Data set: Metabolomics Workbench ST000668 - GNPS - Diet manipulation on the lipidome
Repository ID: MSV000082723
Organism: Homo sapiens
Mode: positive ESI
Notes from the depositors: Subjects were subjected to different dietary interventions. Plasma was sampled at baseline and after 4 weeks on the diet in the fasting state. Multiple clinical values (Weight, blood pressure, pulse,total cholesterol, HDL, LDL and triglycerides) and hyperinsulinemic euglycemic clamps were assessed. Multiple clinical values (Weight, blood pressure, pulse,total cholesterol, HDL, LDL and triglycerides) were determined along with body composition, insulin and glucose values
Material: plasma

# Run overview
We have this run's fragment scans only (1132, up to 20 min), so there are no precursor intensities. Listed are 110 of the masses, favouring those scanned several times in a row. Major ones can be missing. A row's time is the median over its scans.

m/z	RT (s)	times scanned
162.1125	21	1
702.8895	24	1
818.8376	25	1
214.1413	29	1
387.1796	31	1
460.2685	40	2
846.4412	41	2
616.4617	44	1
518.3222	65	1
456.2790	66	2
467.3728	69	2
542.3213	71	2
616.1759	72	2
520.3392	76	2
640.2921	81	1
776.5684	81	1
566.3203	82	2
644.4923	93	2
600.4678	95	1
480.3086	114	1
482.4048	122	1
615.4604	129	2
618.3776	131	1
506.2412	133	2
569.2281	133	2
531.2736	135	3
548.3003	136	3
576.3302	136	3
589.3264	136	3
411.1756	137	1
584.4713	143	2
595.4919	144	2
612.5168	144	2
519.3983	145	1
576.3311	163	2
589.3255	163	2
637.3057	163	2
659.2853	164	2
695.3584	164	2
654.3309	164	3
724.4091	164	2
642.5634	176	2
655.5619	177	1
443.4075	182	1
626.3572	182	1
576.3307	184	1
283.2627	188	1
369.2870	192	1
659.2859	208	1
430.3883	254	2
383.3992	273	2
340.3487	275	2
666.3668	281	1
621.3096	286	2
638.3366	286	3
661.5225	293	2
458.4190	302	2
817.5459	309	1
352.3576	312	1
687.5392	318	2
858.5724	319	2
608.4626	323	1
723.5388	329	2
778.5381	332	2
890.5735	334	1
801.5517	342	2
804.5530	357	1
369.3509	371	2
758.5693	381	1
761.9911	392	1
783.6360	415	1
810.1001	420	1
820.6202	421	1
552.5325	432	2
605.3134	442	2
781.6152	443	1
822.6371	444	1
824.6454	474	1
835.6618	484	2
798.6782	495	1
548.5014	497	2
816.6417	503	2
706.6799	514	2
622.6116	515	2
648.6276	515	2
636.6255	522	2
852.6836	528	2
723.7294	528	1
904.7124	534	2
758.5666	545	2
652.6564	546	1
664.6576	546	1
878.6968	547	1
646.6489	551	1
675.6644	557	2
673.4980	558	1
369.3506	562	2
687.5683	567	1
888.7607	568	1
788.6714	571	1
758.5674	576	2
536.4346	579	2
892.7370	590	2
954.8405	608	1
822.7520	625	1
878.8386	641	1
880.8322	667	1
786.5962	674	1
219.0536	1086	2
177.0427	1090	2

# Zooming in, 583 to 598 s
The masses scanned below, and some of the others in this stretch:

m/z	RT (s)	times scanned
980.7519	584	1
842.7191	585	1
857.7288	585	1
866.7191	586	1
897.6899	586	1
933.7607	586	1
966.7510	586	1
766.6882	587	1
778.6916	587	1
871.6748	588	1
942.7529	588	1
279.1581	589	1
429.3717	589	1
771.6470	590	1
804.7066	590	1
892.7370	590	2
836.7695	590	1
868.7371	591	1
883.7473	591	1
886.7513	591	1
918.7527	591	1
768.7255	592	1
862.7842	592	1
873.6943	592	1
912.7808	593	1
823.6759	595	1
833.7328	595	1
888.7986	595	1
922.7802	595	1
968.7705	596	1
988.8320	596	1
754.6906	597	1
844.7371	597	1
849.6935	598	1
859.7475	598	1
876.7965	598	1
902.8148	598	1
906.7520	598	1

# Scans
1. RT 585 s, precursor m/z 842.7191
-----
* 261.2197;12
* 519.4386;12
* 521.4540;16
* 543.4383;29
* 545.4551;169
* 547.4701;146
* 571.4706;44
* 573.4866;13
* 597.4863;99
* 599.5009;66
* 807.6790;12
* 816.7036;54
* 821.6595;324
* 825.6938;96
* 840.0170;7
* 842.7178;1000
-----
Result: [M+NH4]+ of TG 50:5, C53H92O6 (rule-based lipid annotation).
Assigned peaks: 842.7178 C53H96NO6+ (precursor); 825.6938 C53H93O6+ loss of NH3; 816.7036 C51H94NO6+ loss of C2H2; 599.5009 C39H67O4+; 597.4863 C39H65O4+; 573.4866 C37H65O4+; 571.4706 C37H63O4+; 547.4701 C35H63O4+; 545.4551 C35H61O4+; 543.4383 C35H59O4+; 521.4540 C33H61O4+

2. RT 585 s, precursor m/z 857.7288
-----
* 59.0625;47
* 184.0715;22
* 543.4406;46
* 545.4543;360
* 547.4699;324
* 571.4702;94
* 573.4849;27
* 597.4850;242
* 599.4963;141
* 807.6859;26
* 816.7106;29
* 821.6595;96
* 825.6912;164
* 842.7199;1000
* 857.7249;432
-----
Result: Tentative composition C53H97N2O6+. This ion alone may not settle the call.

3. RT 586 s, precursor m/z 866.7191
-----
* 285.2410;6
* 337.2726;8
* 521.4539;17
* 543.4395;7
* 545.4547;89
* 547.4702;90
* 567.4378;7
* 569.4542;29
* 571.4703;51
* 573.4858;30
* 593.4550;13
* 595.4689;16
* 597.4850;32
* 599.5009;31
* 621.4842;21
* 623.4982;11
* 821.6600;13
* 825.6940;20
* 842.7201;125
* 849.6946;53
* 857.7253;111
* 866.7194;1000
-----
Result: The ion is C55H96NO6+.
Assigned peaks: 866.7194 C55H96NO6+ (precursor); 849.6946 C55H93O6+ loss of NH3; 825.6940 C53H93O6+ loss of C2H3N; 821.6600 C53H89O6+ loss of C2H7N; 623.4982 C41H67O4+; 621.4842 C41H65O4+; 599.5009 C39H67O4+; 597.4850 C39H65O4+; 595.4689 C39H63O4+; 593.4550 C39H61O4+; 573.4858 C37H65O4+; 571.4703 C37H63O4+; 569.4542 C37H61O4+; 567.4378 C37H59O4+; 547.4702 C35H63O4+; 545.4547 C35H61O4+; 543.4395 C35H59O4+; 521.4539 C33H61O4+; 337.2726 C21H37O3+; 285.2410 C17H33O3+

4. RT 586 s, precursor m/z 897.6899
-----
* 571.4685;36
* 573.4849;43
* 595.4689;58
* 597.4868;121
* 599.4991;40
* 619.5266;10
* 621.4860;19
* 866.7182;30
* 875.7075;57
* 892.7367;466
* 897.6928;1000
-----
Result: The ion is C57H94NaO6+.

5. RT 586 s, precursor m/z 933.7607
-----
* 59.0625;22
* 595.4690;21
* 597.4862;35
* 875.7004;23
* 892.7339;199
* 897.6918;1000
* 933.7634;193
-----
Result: Tentative composition C59H101N2O6+. This ion alone may not settle the call. Some main peaks are unassigned, so the spectrum may be mixed.

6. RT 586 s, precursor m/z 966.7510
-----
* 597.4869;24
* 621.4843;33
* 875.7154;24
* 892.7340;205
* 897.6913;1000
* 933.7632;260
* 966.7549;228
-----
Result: Tentative composition C63H100NO6+.
Assigned peaks: 966.7549 C63H100NO6+ (precursor); 897.6913 C59H93O6+ loss of C4H7N

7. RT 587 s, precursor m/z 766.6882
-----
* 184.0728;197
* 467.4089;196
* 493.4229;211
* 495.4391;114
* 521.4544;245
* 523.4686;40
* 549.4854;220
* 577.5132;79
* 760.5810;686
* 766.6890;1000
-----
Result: Lipid: TG 44:1 (C47H88O6, [M+NH4]+).
Assigned peaks: 766.6890 C47H92NO6+ (precursor); 549.4854 C35H65O4+; 523.4686 C33H63O4+; 521.4544 C33H61O4+; 495.4391 C31H59O4+; 493.4229 C31H57O4+; 467.4089 C29H55O4+

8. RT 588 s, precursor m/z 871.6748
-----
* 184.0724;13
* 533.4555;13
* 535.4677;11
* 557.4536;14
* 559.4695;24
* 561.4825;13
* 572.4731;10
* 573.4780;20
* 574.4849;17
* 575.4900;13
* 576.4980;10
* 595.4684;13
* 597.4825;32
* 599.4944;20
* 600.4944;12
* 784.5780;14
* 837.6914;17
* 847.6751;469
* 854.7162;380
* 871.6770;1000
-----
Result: Tentative composition C55H92NaO6+.

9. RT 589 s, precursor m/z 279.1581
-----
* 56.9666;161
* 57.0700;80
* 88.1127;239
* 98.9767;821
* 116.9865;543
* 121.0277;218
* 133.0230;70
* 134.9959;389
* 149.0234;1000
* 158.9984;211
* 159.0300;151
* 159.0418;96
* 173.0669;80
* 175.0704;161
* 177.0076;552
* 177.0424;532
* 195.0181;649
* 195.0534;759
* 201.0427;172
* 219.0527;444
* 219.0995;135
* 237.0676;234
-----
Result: C16H23O4+; most likely C16H22O4 as [M+H]+. No structure assigned. Some main peaks are unassigned, so the spectrum may be mixed.

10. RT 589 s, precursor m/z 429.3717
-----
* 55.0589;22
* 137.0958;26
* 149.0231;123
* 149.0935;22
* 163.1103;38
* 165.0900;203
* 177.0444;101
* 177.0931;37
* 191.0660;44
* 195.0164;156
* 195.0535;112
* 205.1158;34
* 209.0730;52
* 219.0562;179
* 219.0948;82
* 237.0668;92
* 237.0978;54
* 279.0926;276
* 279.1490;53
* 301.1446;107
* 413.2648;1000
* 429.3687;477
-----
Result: Tentative composition C29H49O2+. This scan alone may not settle the call. Some main peaks are unassigned, so the spectrum may be mixed.

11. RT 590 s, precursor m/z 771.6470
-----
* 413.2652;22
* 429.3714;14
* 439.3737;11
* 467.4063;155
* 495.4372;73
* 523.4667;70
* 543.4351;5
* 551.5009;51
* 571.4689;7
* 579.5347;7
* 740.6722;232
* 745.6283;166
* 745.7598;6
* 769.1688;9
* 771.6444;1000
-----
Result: Elutes with scan 7, and the two masses fit one molecule, C47H88O6, as [M+NH4]+ there and [M+Na]+ here. So this ion is probably C47H88NaO6+.
Assigned peaks: 771.6444 C47H88NaO6+ (precursor); 523.4667 C31H64NaO4+; 439.3737 C25H52NaO4+

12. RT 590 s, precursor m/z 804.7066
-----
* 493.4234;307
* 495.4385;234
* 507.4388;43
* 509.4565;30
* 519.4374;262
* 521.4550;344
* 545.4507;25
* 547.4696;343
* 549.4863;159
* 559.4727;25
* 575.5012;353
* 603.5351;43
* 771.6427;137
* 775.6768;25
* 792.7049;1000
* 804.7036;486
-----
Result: The ion is C50H94NO6+.
Assigned peaks: 804.7036 C50H94NO6+ (precursor); 603.5351 C39H71O4+; 575.5012 C37H67O4+; 549.4863 C35H65O4+; 547.4696 C35H63O4+; 521.4550 C33H61O4+; 519.4374 C33H59O4+; 507.4388 C32H59O4+; 495.4385 C31H59O4+; 493.4234 C31H57O4+

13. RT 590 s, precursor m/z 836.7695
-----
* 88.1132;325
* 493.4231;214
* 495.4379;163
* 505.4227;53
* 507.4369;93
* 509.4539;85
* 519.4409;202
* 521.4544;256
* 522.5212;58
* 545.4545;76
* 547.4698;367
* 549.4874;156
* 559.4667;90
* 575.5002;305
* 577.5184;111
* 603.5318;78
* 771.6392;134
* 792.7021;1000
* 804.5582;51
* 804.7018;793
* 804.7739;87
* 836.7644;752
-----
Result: Tentative composition C52H102NO6+.
Assigned peaks: 836.7644 C52H102NO6+ (precursor); 792.7021 C49H94NO6+ loss of C3H8; 577.5184 C37H69O4+; 549.4874 C35H65O4+; 522.5212 C34H68NO2+; 521.4544 C33H61O4+; 509.4539 C32H61O4+; 507.4369 C32H59O4+; 495.4379 C31H59O4+; 493.4231 C31H57O4+

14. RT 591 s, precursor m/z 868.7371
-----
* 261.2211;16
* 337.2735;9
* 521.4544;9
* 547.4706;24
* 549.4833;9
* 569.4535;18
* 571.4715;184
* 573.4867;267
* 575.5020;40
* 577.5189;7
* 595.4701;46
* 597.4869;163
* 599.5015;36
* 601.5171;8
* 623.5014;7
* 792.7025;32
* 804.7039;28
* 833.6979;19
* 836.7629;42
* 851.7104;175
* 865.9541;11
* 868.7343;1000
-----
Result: Level 3: TG 52:6 | C55H94O6 | [M+NH4]+. Only the total of carbons and double bonds is known.
Assigned peaks: 868.7343 C55H98NO6+ (precursor); 851.7104 C55H95O6+ loss of NH3; 833.6979 C55H93O5+ loss of H2O + NH3; 804.7039 C50H94NO6+ loss of C5H4; 792.7025 C49H94NO6+ loss of C6H4; 599.5015 C39H67O4+; 597.4869 C39H65O4+; 595.4701 C39H63O4+; 575.5020 C37H67O4+; 573.4867 C37H65O4+; 571.4715 C37H63O4+; 569.4535 C37H61O4+; 547.4706 C35H63O4+; 261.2211 C18H29O+

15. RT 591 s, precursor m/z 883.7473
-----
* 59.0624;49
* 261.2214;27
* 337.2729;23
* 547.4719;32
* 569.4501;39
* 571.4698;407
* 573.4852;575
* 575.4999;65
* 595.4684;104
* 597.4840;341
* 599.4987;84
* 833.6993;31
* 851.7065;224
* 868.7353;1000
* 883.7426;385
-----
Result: Tentative composition C55H99N2O6+. This ion alone may not settle the call.

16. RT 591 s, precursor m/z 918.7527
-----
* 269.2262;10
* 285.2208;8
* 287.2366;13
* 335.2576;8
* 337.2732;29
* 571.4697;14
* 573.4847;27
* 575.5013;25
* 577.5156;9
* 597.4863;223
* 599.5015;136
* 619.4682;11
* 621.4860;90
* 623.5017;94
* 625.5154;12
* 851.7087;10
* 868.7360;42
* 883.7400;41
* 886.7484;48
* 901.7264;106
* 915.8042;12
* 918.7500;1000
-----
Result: triacylglycerol; TG 56:9; C59H96O6; [M+NH4]+.
Assigned peaks: 918.7500 C59H100NO6+ (precursor); 901.7264 C59H97O6+ loss of NH3; 883.7400 C59H97NO4+•; 868.7360 C55H98NO6+ loss of C4H2; 851.7087 C55H95O6+ loss of C4H5N; 625.5154 C41H69O4+; 623.5017 C41H67O4+; 621.4860 C41H65O4+; 619.4682 C41H63O4+; 599.5015 C39H67O4+; 597.4863 C39H65O4+; 575.5013 C37H67O4+; 573.4847 C37H65O4+; 571.4697 C37H63O4+; 337.2732 C21H37O3+; 287.2366 C20H31O+; 269.2262 C20H29+

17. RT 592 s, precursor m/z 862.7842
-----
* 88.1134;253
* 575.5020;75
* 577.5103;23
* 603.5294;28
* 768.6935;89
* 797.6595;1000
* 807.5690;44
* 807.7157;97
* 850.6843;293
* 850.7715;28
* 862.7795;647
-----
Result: Tentative composition C54H104NO6+. Some main peaks are unassigned, so the spectrum may be mixed.

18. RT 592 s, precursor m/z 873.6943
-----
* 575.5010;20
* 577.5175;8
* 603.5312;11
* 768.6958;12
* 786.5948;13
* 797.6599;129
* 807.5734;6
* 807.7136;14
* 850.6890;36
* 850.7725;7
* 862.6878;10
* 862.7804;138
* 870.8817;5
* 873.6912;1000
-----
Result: Appears at about the same time as scan 14, and the two masses fit one molecule, C55H94O6, as [M+NH4]+ there and [M+Na]+ here. That would make the ion C55H94NaO6+.

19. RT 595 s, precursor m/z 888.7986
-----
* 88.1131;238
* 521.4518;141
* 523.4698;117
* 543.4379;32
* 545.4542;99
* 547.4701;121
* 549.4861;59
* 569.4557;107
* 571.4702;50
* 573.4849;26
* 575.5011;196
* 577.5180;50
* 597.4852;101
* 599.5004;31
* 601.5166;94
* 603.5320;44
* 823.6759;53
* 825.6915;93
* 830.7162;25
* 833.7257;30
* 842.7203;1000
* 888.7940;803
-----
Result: Tentative composition C56H106NO6+.

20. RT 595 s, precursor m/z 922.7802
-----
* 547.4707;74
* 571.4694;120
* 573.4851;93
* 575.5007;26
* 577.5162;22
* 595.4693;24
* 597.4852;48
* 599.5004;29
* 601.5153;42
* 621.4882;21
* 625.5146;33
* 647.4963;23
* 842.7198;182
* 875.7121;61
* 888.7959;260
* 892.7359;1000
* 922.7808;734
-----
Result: The ion is C59H104NO6+.
Assigned peaks: 922.7808 C59H104NO6+ (precursor); 892.7359 C57H98NO6+ loss of C2H6; 842.7198 C53H96NO6+ loss of C6H8; 601.5153 C39H69O4+; 597.4852 C39H65O4+; 573.4851 C37H65O4+; 571.4694 C37H63O4+; 547.4707 C35H63O4+

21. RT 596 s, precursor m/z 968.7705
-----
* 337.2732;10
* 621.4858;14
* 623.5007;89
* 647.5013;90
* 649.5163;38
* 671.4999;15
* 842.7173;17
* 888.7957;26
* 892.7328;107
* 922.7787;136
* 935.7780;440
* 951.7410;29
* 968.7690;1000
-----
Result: The ion is C63H102NO6+.

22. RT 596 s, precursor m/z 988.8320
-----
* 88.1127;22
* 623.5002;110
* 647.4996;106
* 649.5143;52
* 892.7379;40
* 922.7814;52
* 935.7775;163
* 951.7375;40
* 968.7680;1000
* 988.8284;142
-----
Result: Tentative composition C64H110NO6+. Some main peaks are unassigned, so the spectrum may be mixed.

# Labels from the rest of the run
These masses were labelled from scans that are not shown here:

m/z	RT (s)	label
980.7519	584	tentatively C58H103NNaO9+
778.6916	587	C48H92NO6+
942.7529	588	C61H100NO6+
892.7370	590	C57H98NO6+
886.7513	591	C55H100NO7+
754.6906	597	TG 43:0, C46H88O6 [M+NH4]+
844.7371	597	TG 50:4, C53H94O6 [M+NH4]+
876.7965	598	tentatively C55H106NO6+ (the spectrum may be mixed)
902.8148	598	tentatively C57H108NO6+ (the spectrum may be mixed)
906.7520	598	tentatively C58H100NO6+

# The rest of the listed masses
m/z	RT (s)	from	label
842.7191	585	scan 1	TG 50:5, C53H92O6 [M+NH4]+
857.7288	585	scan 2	tentatively C53H97N2O6+
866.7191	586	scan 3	C55H96NO6+
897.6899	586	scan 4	probably C57H94NaO6+
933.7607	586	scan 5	tentatively C59H101N2O6+ (the spectrum may be mixed)
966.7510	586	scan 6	tentatively C63H100NO6+
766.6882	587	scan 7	TG 44:1, C47H88O6 [M+NH4]+
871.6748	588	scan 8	tentatively C55H92NaO6+
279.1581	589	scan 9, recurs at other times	probably C16H22O4 [M+H]+ (the spectrum may be mixed) (perhaps background, or a peak's tail)
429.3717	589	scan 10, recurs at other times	tentatively C29H49O2+ (the spectrum may be mixed) (perhaps background, or a peak's tail)
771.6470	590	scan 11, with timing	probably [M+Na]+ of the molecule that gives 766.6882 (TG 44:1)
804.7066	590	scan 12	C50H94NO6+
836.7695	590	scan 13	tentatively C52H102NO6+
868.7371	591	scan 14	TG 52:6, C55H94O6 [M+NH4]+
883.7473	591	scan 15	tentatively C55H99N2O6+
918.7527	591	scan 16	TG 56:9, C59H96O6 [M+NH4]+
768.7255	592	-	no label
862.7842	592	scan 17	tentatively C54H104NO6+ (the spectrum may be mixed)
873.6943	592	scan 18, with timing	probably [M+Na]+ of the molecule that gives 868.7371 (TG 52:6)
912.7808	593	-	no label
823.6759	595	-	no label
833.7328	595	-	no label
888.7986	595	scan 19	tentatively C56H106NO6+
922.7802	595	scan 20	C59H104NO6+
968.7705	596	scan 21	probably C63H102NO6+
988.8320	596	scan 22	tentatively C64H110NO6+ (the spectrum may be mixed)
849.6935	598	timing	probably [M+Na]+ of the molecule that gives 844.7371 (TG 50:4)
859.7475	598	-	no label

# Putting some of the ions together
- At 587 s, 2 masses probably come from one molecule, TG 44:1 (C47H88O6): 766.6882 [M+NH4]+ and 771.6470 [M+Na]+.
- At 591 s, 2 masses probably come from one molecule, TG 52:6 (C55H94O6): 868.7371 [M+NH4]+ and 873.6943 [M+Na]+.
- At 597 s, 2 masses probably come from one molecule, TG 50:4 (C53H94O6): 844.7371 [M+NH4]+ and 849.6935 [M+Na]+.